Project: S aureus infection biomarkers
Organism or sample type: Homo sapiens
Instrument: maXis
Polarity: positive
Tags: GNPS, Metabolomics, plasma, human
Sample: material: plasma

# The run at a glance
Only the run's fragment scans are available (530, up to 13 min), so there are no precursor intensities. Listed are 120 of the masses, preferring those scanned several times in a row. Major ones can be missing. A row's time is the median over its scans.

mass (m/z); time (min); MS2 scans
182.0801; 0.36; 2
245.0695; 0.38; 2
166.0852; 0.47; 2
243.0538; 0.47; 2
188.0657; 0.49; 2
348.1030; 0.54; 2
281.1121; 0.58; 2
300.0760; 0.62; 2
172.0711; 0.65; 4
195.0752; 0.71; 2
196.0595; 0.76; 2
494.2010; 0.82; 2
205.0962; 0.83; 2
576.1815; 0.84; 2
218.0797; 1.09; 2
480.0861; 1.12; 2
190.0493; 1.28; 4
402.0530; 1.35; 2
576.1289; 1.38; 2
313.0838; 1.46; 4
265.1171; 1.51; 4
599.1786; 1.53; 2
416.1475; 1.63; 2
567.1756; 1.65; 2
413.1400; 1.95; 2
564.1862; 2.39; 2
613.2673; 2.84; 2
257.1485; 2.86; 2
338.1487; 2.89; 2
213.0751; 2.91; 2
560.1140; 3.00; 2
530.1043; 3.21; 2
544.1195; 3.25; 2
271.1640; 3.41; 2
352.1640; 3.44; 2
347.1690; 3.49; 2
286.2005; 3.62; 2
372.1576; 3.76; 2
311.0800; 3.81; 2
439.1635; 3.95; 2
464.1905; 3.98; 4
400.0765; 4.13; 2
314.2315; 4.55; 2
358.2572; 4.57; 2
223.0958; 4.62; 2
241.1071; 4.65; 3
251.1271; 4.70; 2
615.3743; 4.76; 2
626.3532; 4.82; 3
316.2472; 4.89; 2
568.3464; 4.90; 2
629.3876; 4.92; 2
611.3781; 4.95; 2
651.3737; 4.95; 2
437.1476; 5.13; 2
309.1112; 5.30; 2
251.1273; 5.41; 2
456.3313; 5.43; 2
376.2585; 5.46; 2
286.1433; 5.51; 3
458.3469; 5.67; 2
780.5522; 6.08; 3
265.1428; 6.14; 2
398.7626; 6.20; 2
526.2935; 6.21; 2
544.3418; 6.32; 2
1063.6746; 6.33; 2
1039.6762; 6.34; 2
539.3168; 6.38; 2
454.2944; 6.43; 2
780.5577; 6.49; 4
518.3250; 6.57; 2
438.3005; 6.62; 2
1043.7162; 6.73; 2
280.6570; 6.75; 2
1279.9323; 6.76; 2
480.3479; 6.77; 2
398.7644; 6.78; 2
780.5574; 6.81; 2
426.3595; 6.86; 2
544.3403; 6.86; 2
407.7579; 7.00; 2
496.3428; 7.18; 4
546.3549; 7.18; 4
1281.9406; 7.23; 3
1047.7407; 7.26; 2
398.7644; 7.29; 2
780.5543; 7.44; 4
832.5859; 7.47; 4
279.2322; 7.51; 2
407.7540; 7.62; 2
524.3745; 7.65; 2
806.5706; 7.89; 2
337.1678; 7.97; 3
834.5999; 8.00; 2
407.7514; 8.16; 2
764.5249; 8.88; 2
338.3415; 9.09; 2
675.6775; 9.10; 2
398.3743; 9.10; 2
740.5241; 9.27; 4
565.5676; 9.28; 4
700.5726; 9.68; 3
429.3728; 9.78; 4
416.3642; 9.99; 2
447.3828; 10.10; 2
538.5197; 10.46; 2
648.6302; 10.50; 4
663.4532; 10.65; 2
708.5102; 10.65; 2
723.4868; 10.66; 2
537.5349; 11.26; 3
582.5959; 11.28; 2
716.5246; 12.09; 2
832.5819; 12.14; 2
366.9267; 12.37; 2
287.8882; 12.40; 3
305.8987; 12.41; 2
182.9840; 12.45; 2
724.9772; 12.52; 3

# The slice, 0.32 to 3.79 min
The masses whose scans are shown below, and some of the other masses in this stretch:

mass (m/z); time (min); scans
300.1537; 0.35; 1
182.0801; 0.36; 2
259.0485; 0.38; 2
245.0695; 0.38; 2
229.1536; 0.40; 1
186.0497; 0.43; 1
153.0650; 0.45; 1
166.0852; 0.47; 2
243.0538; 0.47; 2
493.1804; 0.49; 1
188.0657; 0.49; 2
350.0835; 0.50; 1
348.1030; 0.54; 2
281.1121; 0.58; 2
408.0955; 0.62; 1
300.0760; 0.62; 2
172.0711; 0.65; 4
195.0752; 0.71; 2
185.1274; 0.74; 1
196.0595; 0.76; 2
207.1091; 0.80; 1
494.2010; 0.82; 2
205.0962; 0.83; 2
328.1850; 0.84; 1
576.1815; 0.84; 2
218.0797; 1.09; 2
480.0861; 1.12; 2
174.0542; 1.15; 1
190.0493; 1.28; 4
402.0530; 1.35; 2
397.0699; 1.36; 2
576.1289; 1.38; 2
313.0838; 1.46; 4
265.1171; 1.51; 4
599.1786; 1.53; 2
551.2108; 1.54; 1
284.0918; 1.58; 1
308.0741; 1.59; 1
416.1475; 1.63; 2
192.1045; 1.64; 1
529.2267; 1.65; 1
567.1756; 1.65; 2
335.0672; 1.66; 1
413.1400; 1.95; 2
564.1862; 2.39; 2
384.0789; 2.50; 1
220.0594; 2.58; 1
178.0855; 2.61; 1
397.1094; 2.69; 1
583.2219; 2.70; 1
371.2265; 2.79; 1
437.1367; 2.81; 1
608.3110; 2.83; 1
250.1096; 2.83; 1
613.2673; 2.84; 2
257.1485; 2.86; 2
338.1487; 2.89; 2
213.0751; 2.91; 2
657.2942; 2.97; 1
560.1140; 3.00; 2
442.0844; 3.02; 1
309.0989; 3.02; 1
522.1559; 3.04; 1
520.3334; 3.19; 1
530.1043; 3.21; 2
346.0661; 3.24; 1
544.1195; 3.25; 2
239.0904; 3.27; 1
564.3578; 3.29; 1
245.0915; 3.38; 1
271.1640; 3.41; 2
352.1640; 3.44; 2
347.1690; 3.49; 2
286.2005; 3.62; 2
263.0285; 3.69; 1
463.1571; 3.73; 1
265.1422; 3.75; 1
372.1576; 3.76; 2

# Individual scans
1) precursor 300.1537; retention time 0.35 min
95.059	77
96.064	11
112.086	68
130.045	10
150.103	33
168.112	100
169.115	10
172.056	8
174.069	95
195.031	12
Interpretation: Ion C13H22N3O5+, likely [M+H]+ of C13H21N3O5; structure open.
Ranked candidates for C13H21N3O5 [M+H]+: CCC(=O)NCCc1cn(C2OC(CO)C(O)C2O)cn1: 0.35; other: 0.65
Peak formulas, by exact mass: m/z 95.059 C5H7N2+; m/z 112.086 C5H10N3+ (loss of C8H12O5); m/z 168.112 C8H14N3O+ (loss of C5H8O4)

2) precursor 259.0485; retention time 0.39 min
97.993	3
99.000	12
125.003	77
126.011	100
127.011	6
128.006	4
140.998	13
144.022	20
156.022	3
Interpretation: Ion C8H11N4O4S+, likely [M+H]+ of C8H10N4O4S; structure open.
Ranked candidates for C8H10N4O4S [M+H]+: CON=C(C(=O)NCC(=O)O)c1csc(N)n1 (in silico): 0.19; other: 0.81
Peak formulas, by exact mass: m/z 99.000 C3H3N2S+ (loss of C5H8N2O4); m/z 126.011 C4H4N3S+ (loss of C4H7NO4); m/z 144.022 C4H6N3OS+ (loss of C4H5NO3)

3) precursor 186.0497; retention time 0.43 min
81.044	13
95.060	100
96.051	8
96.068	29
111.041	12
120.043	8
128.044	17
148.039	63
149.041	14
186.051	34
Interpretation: Tentatively 1-Carboxymethylmetronidazole, Cc1ncc([N+](=O)[O-])n1CC(=O)O (C6H7N3O4, [M+H]+).
Ranked candidates for C6H7N3O4 [M+H]+: 1-Carboxymethylmetronidazole, Cc1ncc([N+](=O)[O-])n1CC(=O)O: 0.52; other: 0.48
Peak formulas, by exact mass: m/z 81.044 C4H5N2+ (loss of C2H3NO4); m/z 95.060 C5H7N2+ (loss of CHNO4); m/z 128.044 C4H6N3O2+ (loss of C2H2O2); m/z 186.051 precursor

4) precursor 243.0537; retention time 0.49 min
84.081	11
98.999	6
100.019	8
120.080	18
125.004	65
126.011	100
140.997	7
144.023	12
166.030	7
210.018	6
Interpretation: Ion C8H11N4O3S+, likely [M+H]+ of C8H10N4O3S; structure open.
Ranked candidates for C8H10N4O3S [M+H]+: CON=C(C(=O)NCC=O)c1csc(N)n1: 0.46; other: 0.54
Peak formulas, by exact mass: m/z 84.081 C5H10N+ (loss of C3HN3O3S); m/z 98.999 C3H3N2S+ (loss of C5H8N2O3); m/z 125.004 C6H5OS+ (loss of C2H6N4O2); m/z 126.011 C4H4N3S+ (loss of C4H7NO3); m/z 144.023 C4H6N3OS+ (loss of C4H5NO2)

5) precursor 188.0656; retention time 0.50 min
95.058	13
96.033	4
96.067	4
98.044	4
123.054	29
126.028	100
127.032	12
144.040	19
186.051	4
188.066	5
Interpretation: [M+H]+ of C6H9N3O4, probably Hydroxymetronidazole, O=[N+]([O-])c1cnc(CO)n1CCO. A better scan would help confirm this.
Ranked candidates for C6H9N3O4 [M+H]+: Hydroxymetronidazole, O=[N+]([O-])c1cnc(CO)n1CCO: 0.76; other: 0.24
Peak formulas, by exact mass: m/z 95.058 C5H7N2+ (loss of CH3NO4); m/z 126.028 C4H4N3O2+ (loss of C2H6O2); m/z 144.040 C4H6N3O3+ (loss of C2H4O); m/z 188.066 precursor

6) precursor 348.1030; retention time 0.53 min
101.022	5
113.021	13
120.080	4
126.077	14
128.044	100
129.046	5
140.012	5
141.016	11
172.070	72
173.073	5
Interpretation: Likely Cc1ncc([N+](=O)[O-])n1CCOC1OC(C(=O)O)C(O)C(O)C1O or a close isomer (C12H17N3O9, [M+H]+).
Peak formulas, by exact mass: m/z 101.022 C4H5O3+; m/z 120.080 C8H10N+; m/z 128.044 C4H6N3O2+; m/z 172.070 C6H10N3O3+ (loss of C6H8O6)

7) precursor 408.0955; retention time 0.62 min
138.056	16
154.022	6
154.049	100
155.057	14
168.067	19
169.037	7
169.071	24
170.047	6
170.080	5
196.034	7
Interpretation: Ion formula probably C15H22NO10S+.
Peak formulas, by exact mass: m/z 154.049 C7H8NO3+; m/z 168.067 C5H14NO3S+; m/z 169.071 C5H13O6+; m/z 170.047 C4H12NO4S+; m/z 170.080 C8H12NO3+

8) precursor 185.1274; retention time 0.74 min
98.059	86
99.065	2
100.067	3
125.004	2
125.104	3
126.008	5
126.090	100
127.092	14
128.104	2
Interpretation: [M+H]+ of C9H16N2O2, probably N-[3-(2-oxopyrrolidin-1-yl)propyl]acetamide, CC(=O)NCCCN1CCCC1=O.
Ranked candidates for C9H16N2O2 [M+H]+: N-[3-(2-oxopyrrolidin-1-yl)propyl]acetamide, CC(=O)NCCCN1CCCC1=O: 0.76; other: 0.24
Peak formulas, by exact mass: m/z 98.059 C5H8NO+ (loss of C4H9NO); m/z 126.090 C7H12NO+ (piece *CCCN1CCCC1=O)

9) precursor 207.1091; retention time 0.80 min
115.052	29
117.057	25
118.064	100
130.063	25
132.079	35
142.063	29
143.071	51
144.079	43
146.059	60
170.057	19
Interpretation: Comes out with scan 8, and the two masses fit one molecule, C9H16N2O2, as [M+H]+ there and [M+Na]+ here. [M+Na]+ of C9H16N2O2, probably N-[3-(2-oxopyrrolidin-1-yl)propyl]acetamide, CC(=O)NCCCN1CCCC1=O. This ion alone may not settle the call.
Peak formulas, by exact mass: m/z 144.079 C8H11NNa+ (loss of CH5NO2)

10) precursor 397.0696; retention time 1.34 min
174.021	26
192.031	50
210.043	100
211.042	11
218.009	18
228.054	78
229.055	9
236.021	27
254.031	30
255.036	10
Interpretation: Formula candidates: C16H17N2O8S+ 0.17.

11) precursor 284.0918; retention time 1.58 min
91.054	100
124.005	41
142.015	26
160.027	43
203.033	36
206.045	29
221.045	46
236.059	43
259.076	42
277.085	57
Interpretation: Neutral losses: C6H6 to 206.045.

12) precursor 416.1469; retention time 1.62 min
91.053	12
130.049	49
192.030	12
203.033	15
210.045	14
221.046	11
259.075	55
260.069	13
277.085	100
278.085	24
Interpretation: Formula candidates: C17H26N3O7S+ 0.09.

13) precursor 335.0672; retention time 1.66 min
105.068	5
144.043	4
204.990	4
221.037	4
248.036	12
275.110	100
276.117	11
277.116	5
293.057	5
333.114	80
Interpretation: The ion is C13H16N2NaO5S+. This ion alone may not settle the call. Much of the strong signal is not assigned to this ion.

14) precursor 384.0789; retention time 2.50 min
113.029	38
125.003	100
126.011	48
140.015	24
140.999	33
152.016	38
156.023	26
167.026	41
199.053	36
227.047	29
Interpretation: Ion C14H18N5O4S2+, likely [M+H]+ of C14H17N5O4S2; structure open.
Ranked candidates for C14H17N5O4S2 [M+H]+: COCC1=CSC2C(NC(=O)C(=NOC)c3csc(N)n3)C(=O)N2C1 (in silico): 0.11; other: 0.89
Peak formulas, by exact mass: m/z 126.011 C4H4N3S+; m/z 140.015 C6H6NOS+; m/z 140.999 C6H5O2S+; m/z 152.016 C7H6NOS+; m/z 156.023 C5H6N3OS+; m/z 167.026 C7H7N2OS+; m/z 199.053 C8H11N2O2S+ (loss of C6H7N3O2S); m/z 227.047 C9H11N2O3S+ (loss of C5H7N3OS)

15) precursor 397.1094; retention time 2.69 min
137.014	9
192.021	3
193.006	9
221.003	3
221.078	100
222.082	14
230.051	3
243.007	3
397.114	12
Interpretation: Ion C16H22NaO10+, likely [M+Na]+ of C16H22O10; structure open. This ion alone may not settle the call.
Peak formulas, by exact mass: m/z 221.078 C10H14NaO4+ (loss of C6H8O6)

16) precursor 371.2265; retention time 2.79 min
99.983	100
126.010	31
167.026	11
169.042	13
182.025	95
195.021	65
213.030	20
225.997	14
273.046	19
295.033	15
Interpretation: The ion is C16H35O9+. A better scan would help confirm this. Much of the strong signal is not assigned to this ion.

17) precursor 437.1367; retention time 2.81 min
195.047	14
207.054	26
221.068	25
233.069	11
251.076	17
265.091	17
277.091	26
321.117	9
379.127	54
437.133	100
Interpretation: Reads as metal adduct ion.

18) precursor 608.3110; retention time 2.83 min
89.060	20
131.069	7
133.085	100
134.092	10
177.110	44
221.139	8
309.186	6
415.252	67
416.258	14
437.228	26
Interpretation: By mass alone: 89.060 C4H9O2+. Commonly read as 89.060 (polyethylene glycol unit), though other structures fit.

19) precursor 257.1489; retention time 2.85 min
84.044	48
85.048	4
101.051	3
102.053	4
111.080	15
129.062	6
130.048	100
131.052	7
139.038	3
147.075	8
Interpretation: The ion is C12H21N2O4+.
Ranked candidates for C12H20N2O4 [M+H]+: N(2)-[(2E)-3-methylhex-2-enoyl]-glutamine, CCCC(C)=CC(=O)NC(CCC(N)=O)C(=O)O: 0.17; 5-amino-2-(hept-2-enoylamino)-5-oxopentanoic acid, CCCCC=CC(=O)NC(CCC(N)=O)C(=O)O (in silico): 0.06; other: 0.77
Peak formulas, by exact mass: m/z 84.044 C4H6NO+ (loss of C8H15NO3); m/z 111.080 C7H11O+ (loss of C5H10N2O3); m/z 130.048 C5H8NO3+ (loss of C7H13NO); m/z 147.075 C5H11N2O3+ (loss of C7H10O)

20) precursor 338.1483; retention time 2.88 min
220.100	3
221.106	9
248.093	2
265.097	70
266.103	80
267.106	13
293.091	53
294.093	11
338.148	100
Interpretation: Zolpidem carboxylic acid, C19H19N3O3, [M+H]+, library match (level 2). SMILES Cc1ccc2nc(-c3ccc(C(=O)O)cc3)c(CC(=O)N(C)C)n2c1.
Peak formulas, by exact mass: m/z 221.106 C15H13N2+ (loss of C4H7NO3); m/z 265.097 C16H13N2O2+ (piece *Cc1c(-c2ccc(C(=O)O)cc2)nc2ccc(C)cn12); m/z 293.091 C17H13N2O3+ (loss of C2H7N); m/z 338.148 precursor

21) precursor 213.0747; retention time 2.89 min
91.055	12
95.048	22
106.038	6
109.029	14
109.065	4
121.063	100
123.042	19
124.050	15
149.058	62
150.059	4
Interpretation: Ion C10H13O5+, likely [M+H]+ of C10H12O5; structure open.
Peak formulas, by exact mass: m/z 91.055 C7H7+ (loss of C3H6O5); m/z 95.048 C6H7O+ (loss of C4H6O4); m/z 109.029 C6H5O2+ (loss of C4H8O3); m/z 109.065 C7H9O+ (loss of C3H4O4); m/z 121.063 C8H9O+ (loss of C2H4O4); m/z 123.042 C7H7O2+ (loss of C3H6O3); m/z 149.058 C9H9O2+ (loss of CH2O2 + H2O)

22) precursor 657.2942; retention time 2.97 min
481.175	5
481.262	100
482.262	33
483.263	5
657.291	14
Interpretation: Ion C26H50NaO17+, likely [M+Na]+ of C26H50O17; structure open.
Ranked candidates for C26H50O17 [M+Na]+: O=C(O)C1OC(OCCOCCOCCOCCOCCOCCOCCOCCOCCOCCO)C(O)C(O)C1O (in silico): 0.15; other: 0.85
Peak formulas, by exact mass: m/z 481.175 C16H33O16+ (loss of C10H17NaO); m/z 657.291 precursor

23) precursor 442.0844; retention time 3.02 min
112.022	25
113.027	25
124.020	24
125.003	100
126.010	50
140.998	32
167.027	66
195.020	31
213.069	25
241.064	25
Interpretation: Ion C16H20N5O6S2+, likely [M+H]+ of C16H19N5O6S2; structure open.
Peak formulas, by exact mass: m/z 124.020 C6H6NS+; m/z 126.010 C4H4N3S+; m/z 167.027 C7H7N2OS+; m/z 213.069 C9H13N2O2S+

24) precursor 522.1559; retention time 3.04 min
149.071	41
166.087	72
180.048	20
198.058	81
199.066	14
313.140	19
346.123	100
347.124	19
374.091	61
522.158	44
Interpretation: Ion formula probably C23H28N3O9S+.
Peak formulas, by exact mass: m/z 149.071 C8H9N2O+; m/z 166.087 C9H12NO2+

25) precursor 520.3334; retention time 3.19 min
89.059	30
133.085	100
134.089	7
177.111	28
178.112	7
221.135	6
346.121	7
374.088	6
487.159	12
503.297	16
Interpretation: Best structure, with high confidence: undecaethylene glycol, OCCOCCOCCOCCOCCOCCOCCOCCOCCOCCOCCO (C22H46O12, [M+NH4]+).
Ranked candidates for C22H46O12 [M+NH4]+: undecaethylene glycol, OCCOCCOCCOCCOCCOCCOCCOCCOCCOCCOCCO: 0.92; other: 0.08
Peak formulas, by exact mass: m/z 89.059 C4H9O2+ (piece *CCOCCO); m/z 133.085 C6H13O3+ (piece *CCOCCOCCO); m/z 177.111 C8H17O4+ (piece *CCOCCOCCOCCO); m/z 221.135 C10H21O5+ (piece *CCOCCOCCOCCOCCO)

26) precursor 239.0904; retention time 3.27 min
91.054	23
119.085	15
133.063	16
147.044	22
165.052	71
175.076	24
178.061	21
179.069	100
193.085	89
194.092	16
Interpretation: Ion C12H15O5+, likely [M+H]+ of C12H14O5; structure open.
Ranked candidates for C12H14O5 [M+H]+: 3-carboxy-4-methyl-5-propylene-2-furanpropanoic acid, CC=Cc1oc(CCC(=O)O)c(C(=O)O)c1C: 0.40; 3,4-dimethyl-5-carboxyethyl-2-furanacrylic acid, Cc1c(C=CC(=O)O)oc(CCC(=O)O)c1C: 0.05; other: 0.55
Peak formulas, by exact mass: m/z 91.054 C7H7+ (loss of C5H8O5); m/z 119.085 C9H11+ (loss of C3H4O5); m/z 133.063 C9H9O+ (loss of C3H6O4); m/z 147.044 C9H7O2+ (loss of C3H8O3); m/z 165.052 C9H9O3+ (loss of C3H6O2); m/z 175.076 C11H11O2+ (loss of CH2O2 + H2O); m/z 179.069 C10H11O3+ (loss of C2H4O2); m/z 193.085 C11H13O3+ (loss of CH2O2)

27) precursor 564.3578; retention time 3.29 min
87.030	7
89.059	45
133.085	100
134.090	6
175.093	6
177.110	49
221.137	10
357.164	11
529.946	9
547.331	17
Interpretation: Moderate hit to dodecaethylene glycol, OCCOCCOCCOCCOCCOCCOCCOCCOCCOCCOCCOCCO; C24H50O13 as [M+NH4]+. The formula is firmer than the structure.
Peak formulas, by exact mass: m/z 89.059 C4H9O2+; m/z 133.085 C6H13O3+; m/z 177.110 C8H17O4+; m/z 221.137 C10H21O5+; m/z 547.331 C24H51O13+ (loss of NH3)

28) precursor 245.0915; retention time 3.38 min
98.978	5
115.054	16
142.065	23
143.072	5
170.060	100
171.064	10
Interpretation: Ion C13H13N2O3+, likely [M+H]+ of C13H12N2O3; structure open.
Peak formulas, by exact mass: m/z 115.054 C9H7+ (loss of C4H6N2O3); m/z 142.065 C10H8N+ (loss of C3H5NO3); m/z 170.060 C11H8NO+ (loss of C2H5NO2)

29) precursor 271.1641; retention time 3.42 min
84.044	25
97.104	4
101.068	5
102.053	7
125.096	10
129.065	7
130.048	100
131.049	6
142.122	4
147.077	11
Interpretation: Ion C13H23N2O4+, likely [M+H]+ of C13H22N2O4; structure open.
Peak formulas, by exact mass: m/z 84.044 C4H6NO+ (loss of C9H17NO3); m/z 102.053 C4H8NO2+ (loss of C9H15NO2); m/z 125.096 C8H13O+ (loss of C5H10N2O3); m/z 129.065 C5H9N2O2+ (loss of C8H14O2); m/z 130.048 C5H8NO3+ (loss of C8H15NO); m/z 142.122 C8H16NO+ (loss of C5H7NO3); m/z 147.077 C5H11N2O3+ (loss of C8H12O)

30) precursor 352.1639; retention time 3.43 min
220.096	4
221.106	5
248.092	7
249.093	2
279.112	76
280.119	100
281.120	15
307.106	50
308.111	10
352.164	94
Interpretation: Ion C20H22N3O3+, likely [M+H]+ of C20H21N3O3; structure open.
Ranked candidates for C20H21N3O3 [M+H]+: Zolpidem 6-Carboxylic Acid Methyl Ester, COC(=O)c1ccc2nc(-c3ccc(C)cc3)c(CC(=O)N(C)C)n2c1: 0.27; COC(=O)c1ccc(-c2nc3ccc(C)cn3c2CC(=O)N(C)C)cc1 (in silico): 0.13; other: 0.60
Peak formulas, by exact mass: m/z 220.096 C12H14NO3+ (loss of C8H8N2); m/z 221.106 C15H13N2+ (loss of C5H9NO3); m/z 279.112 C17H15N2O2+ (loss of C3H7NO); m/z 307.106 C18H15N2O3+ (loss of C2H7N); m/z 352.164 precursor

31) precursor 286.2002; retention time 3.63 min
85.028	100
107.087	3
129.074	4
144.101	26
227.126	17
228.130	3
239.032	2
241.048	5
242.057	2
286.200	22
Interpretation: acylcarnitine; CAR 8:1; C15H27NO4; [M+H]+.
Peak formulas, by exact mass: m/z 85.028 C4H5O2+; m/z 144.101 C7H14NO2+ (loss of C8H14O2); m/z 227.126 C12H19O4+ (loss of C3H9N); m/z 286.200 precursor

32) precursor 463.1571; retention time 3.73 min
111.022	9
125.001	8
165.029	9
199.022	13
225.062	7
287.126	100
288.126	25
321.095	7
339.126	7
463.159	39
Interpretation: Ion formula probably C21H28NaO10+.
Peak formulas, by exact mass: m/z 165.029 C10H6NaO+; m/z 463.159 precursor

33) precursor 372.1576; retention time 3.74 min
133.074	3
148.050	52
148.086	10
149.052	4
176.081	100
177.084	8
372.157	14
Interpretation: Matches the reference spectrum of Trazodone. Formula C19H22ClN5O, ion [M+H]+, structure O=c1n(CCCN2CCN(c3cccc(Cl)c3)CC2)nc2ccccn12.
Peak formulas, by exact mass: m/z 133.074 C8H9N2+; m/z 148.050 C7H6N3O+ (piece *Cn1nc2ccccn2c1=O); m/z 148.086 C8H10N3+; m/z 372.157 precursor

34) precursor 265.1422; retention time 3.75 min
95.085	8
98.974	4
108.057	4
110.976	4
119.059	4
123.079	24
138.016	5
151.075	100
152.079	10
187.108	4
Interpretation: Tentatively Gamma-CEHC, Cc1c(O)cc2c(c1C)OC(C)(CCC(=O)O)CC2 (C15H20O4, [M+H]+). Class: Benzopyrans.
Ranked candidates for C15H20O4 [M+H]+: Gamma-CEHC, Cc1c(O)cc2c(c1C)OC(C)(CCC(=O)O)CC2: 0.58; Cc1cc2c(c(C)c1O)CC(CC(=O)O)C(C)(C)O2: 0.05; Cc1cc2c(c(C)c1O)CCC(C)(CCC(=O)O)O2: 0.04; Cc1cc(O)c(C)c2c1OC(C)(CCC(=O)O)CC2: 0.03; other: 0.30
Peak formulas, by exact mass: m/z 95.085 C7H11+ (loss of C8H10O4); m/z 123.079 C8H11O+ (loss of C7H10O3); m/z 151.075 C9H11O2+ (loss of C6H10O2)

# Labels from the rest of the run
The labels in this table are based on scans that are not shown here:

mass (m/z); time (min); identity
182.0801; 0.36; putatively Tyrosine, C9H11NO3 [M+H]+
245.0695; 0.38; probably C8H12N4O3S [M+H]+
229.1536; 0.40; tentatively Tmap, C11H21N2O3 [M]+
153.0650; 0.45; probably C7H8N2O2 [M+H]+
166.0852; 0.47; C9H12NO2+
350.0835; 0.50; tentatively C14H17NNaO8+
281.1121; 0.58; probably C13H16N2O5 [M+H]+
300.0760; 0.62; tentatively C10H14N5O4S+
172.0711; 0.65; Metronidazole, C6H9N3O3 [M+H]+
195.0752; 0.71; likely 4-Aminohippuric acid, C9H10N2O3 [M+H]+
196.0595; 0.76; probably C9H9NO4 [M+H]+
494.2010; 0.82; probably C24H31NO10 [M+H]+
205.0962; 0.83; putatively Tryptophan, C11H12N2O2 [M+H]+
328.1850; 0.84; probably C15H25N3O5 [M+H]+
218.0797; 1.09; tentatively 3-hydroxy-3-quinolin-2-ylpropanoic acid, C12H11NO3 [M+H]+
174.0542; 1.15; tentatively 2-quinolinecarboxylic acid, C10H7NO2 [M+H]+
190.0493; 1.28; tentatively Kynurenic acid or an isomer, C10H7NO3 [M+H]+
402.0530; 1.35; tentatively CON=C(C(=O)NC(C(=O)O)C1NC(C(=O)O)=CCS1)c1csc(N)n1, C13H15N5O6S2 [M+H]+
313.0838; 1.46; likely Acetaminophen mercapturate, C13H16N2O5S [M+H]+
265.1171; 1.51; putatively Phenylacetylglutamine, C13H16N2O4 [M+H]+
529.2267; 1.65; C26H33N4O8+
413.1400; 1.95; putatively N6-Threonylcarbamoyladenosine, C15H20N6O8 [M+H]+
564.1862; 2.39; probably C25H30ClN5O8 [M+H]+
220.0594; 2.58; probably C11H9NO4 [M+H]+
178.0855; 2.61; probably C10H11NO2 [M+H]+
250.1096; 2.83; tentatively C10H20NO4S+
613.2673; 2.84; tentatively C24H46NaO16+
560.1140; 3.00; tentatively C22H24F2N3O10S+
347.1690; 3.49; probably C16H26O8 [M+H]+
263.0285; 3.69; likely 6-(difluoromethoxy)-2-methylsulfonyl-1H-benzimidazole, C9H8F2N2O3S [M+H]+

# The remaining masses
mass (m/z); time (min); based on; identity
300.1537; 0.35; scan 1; probably C13H21N3O5 [M+H]+
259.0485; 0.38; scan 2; probably C8H10N4O4S [M+H]+
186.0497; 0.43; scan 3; tentatively 1-Carboxymethylmetronidazole, C6H7N3O4 [M+H]+
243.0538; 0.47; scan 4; probably C8H10N4O3S [M+H]+
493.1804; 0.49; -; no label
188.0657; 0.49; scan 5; likely Hydroxymetronidazole, C6H9N3O4 [M+H]+
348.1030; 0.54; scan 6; likely Cc1ncc([N+](=O)[O-])n1CCOC1OC(C(=O)O)C(O)C(O)C1O or an isomer, C12H17N3O9 [M+H]+
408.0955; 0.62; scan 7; tentatively C15H22NO10S+
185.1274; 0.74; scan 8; likely N-[3-(2-oxopyrrolidin-1-yl)propyl]acetamide, C9H16N2O2 [M+H]+
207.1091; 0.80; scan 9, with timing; probably [M+Na]+ of the molecule that gives 185.1274 (likely N-[3-(2-oxopyrrolidin-1-yl)propyl]acetamide)
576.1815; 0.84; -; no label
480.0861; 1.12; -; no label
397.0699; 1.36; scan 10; no label
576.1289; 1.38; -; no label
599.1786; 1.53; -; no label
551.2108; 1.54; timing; probably [2M+Na]+ of the molecule that gives 265.1171 (putatively Phenylacetylglutamine)
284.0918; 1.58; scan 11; no label
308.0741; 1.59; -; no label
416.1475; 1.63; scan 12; no label
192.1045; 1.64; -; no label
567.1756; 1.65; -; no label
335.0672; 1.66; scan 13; probably C13H16N2NaO5S+ (the spectrum may be mixed)
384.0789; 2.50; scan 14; probably C14H17N5O4S2 [M+H]+
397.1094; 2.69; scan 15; probably C16H22O10 [M+Na]+
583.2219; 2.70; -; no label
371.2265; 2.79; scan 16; probably C16H35O9+ (the spectrum may be mixed)
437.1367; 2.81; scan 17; probably a metal adduct ion
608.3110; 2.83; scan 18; no label
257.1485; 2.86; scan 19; C12H21N2O4+
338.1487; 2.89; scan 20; putatively Zolpidem carboxylic acid, C19H19N3O3 [M+H]+
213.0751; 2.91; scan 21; probably C10H12O5 [M+H]+
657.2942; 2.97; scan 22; probably C26H50O17 [M+Na]+
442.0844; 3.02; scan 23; probably C16H19N5O6S2 [M+H]+
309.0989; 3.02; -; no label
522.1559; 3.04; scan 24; tentatively C23H28N3O9S+
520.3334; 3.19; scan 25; undecaethylene glycol, C22H46O12 [M+NH4]+, usually a lab contaminant
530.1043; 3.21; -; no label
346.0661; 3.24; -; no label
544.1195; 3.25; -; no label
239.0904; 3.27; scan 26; probably C12H14O5 [M+H]+
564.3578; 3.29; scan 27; tentatively dodecaethylene glycol or an isomer, C24H50O13 [M+NH4]+, usually a lab contaminant
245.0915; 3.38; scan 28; probably C13H12N2O3 [M+H]+
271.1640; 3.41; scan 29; probably C13H22N2O4 [M+H]+
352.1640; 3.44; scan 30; probably C20H21N3O3 [M+H]+
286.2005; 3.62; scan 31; CAR 8:1, C15H27NO4 [M+H]+
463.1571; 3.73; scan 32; tentatively C21H28NaO10+
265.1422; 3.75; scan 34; tentatively Gamma-CEHC, C15H20O4 [M+H]+
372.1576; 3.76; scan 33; putatively Trazodone, C19H22ClN5O [M+H]+

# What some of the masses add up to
- At 0.74 min, 2 masses probably come from one molecule, likely N-[3-(2-oxopyrrolidin-1-yl)propyl]acetamide (C9H16N2O2): 185.1274 [M+H]+ and 207.1091 [M+Na]+.
- At 1.51 min, 2 masses probably come from one molecule, putatively Phenylacetylglutamine (C13H16N2O4): 265.1171 [M+H]+ and 551.2108 [2M+Na]+.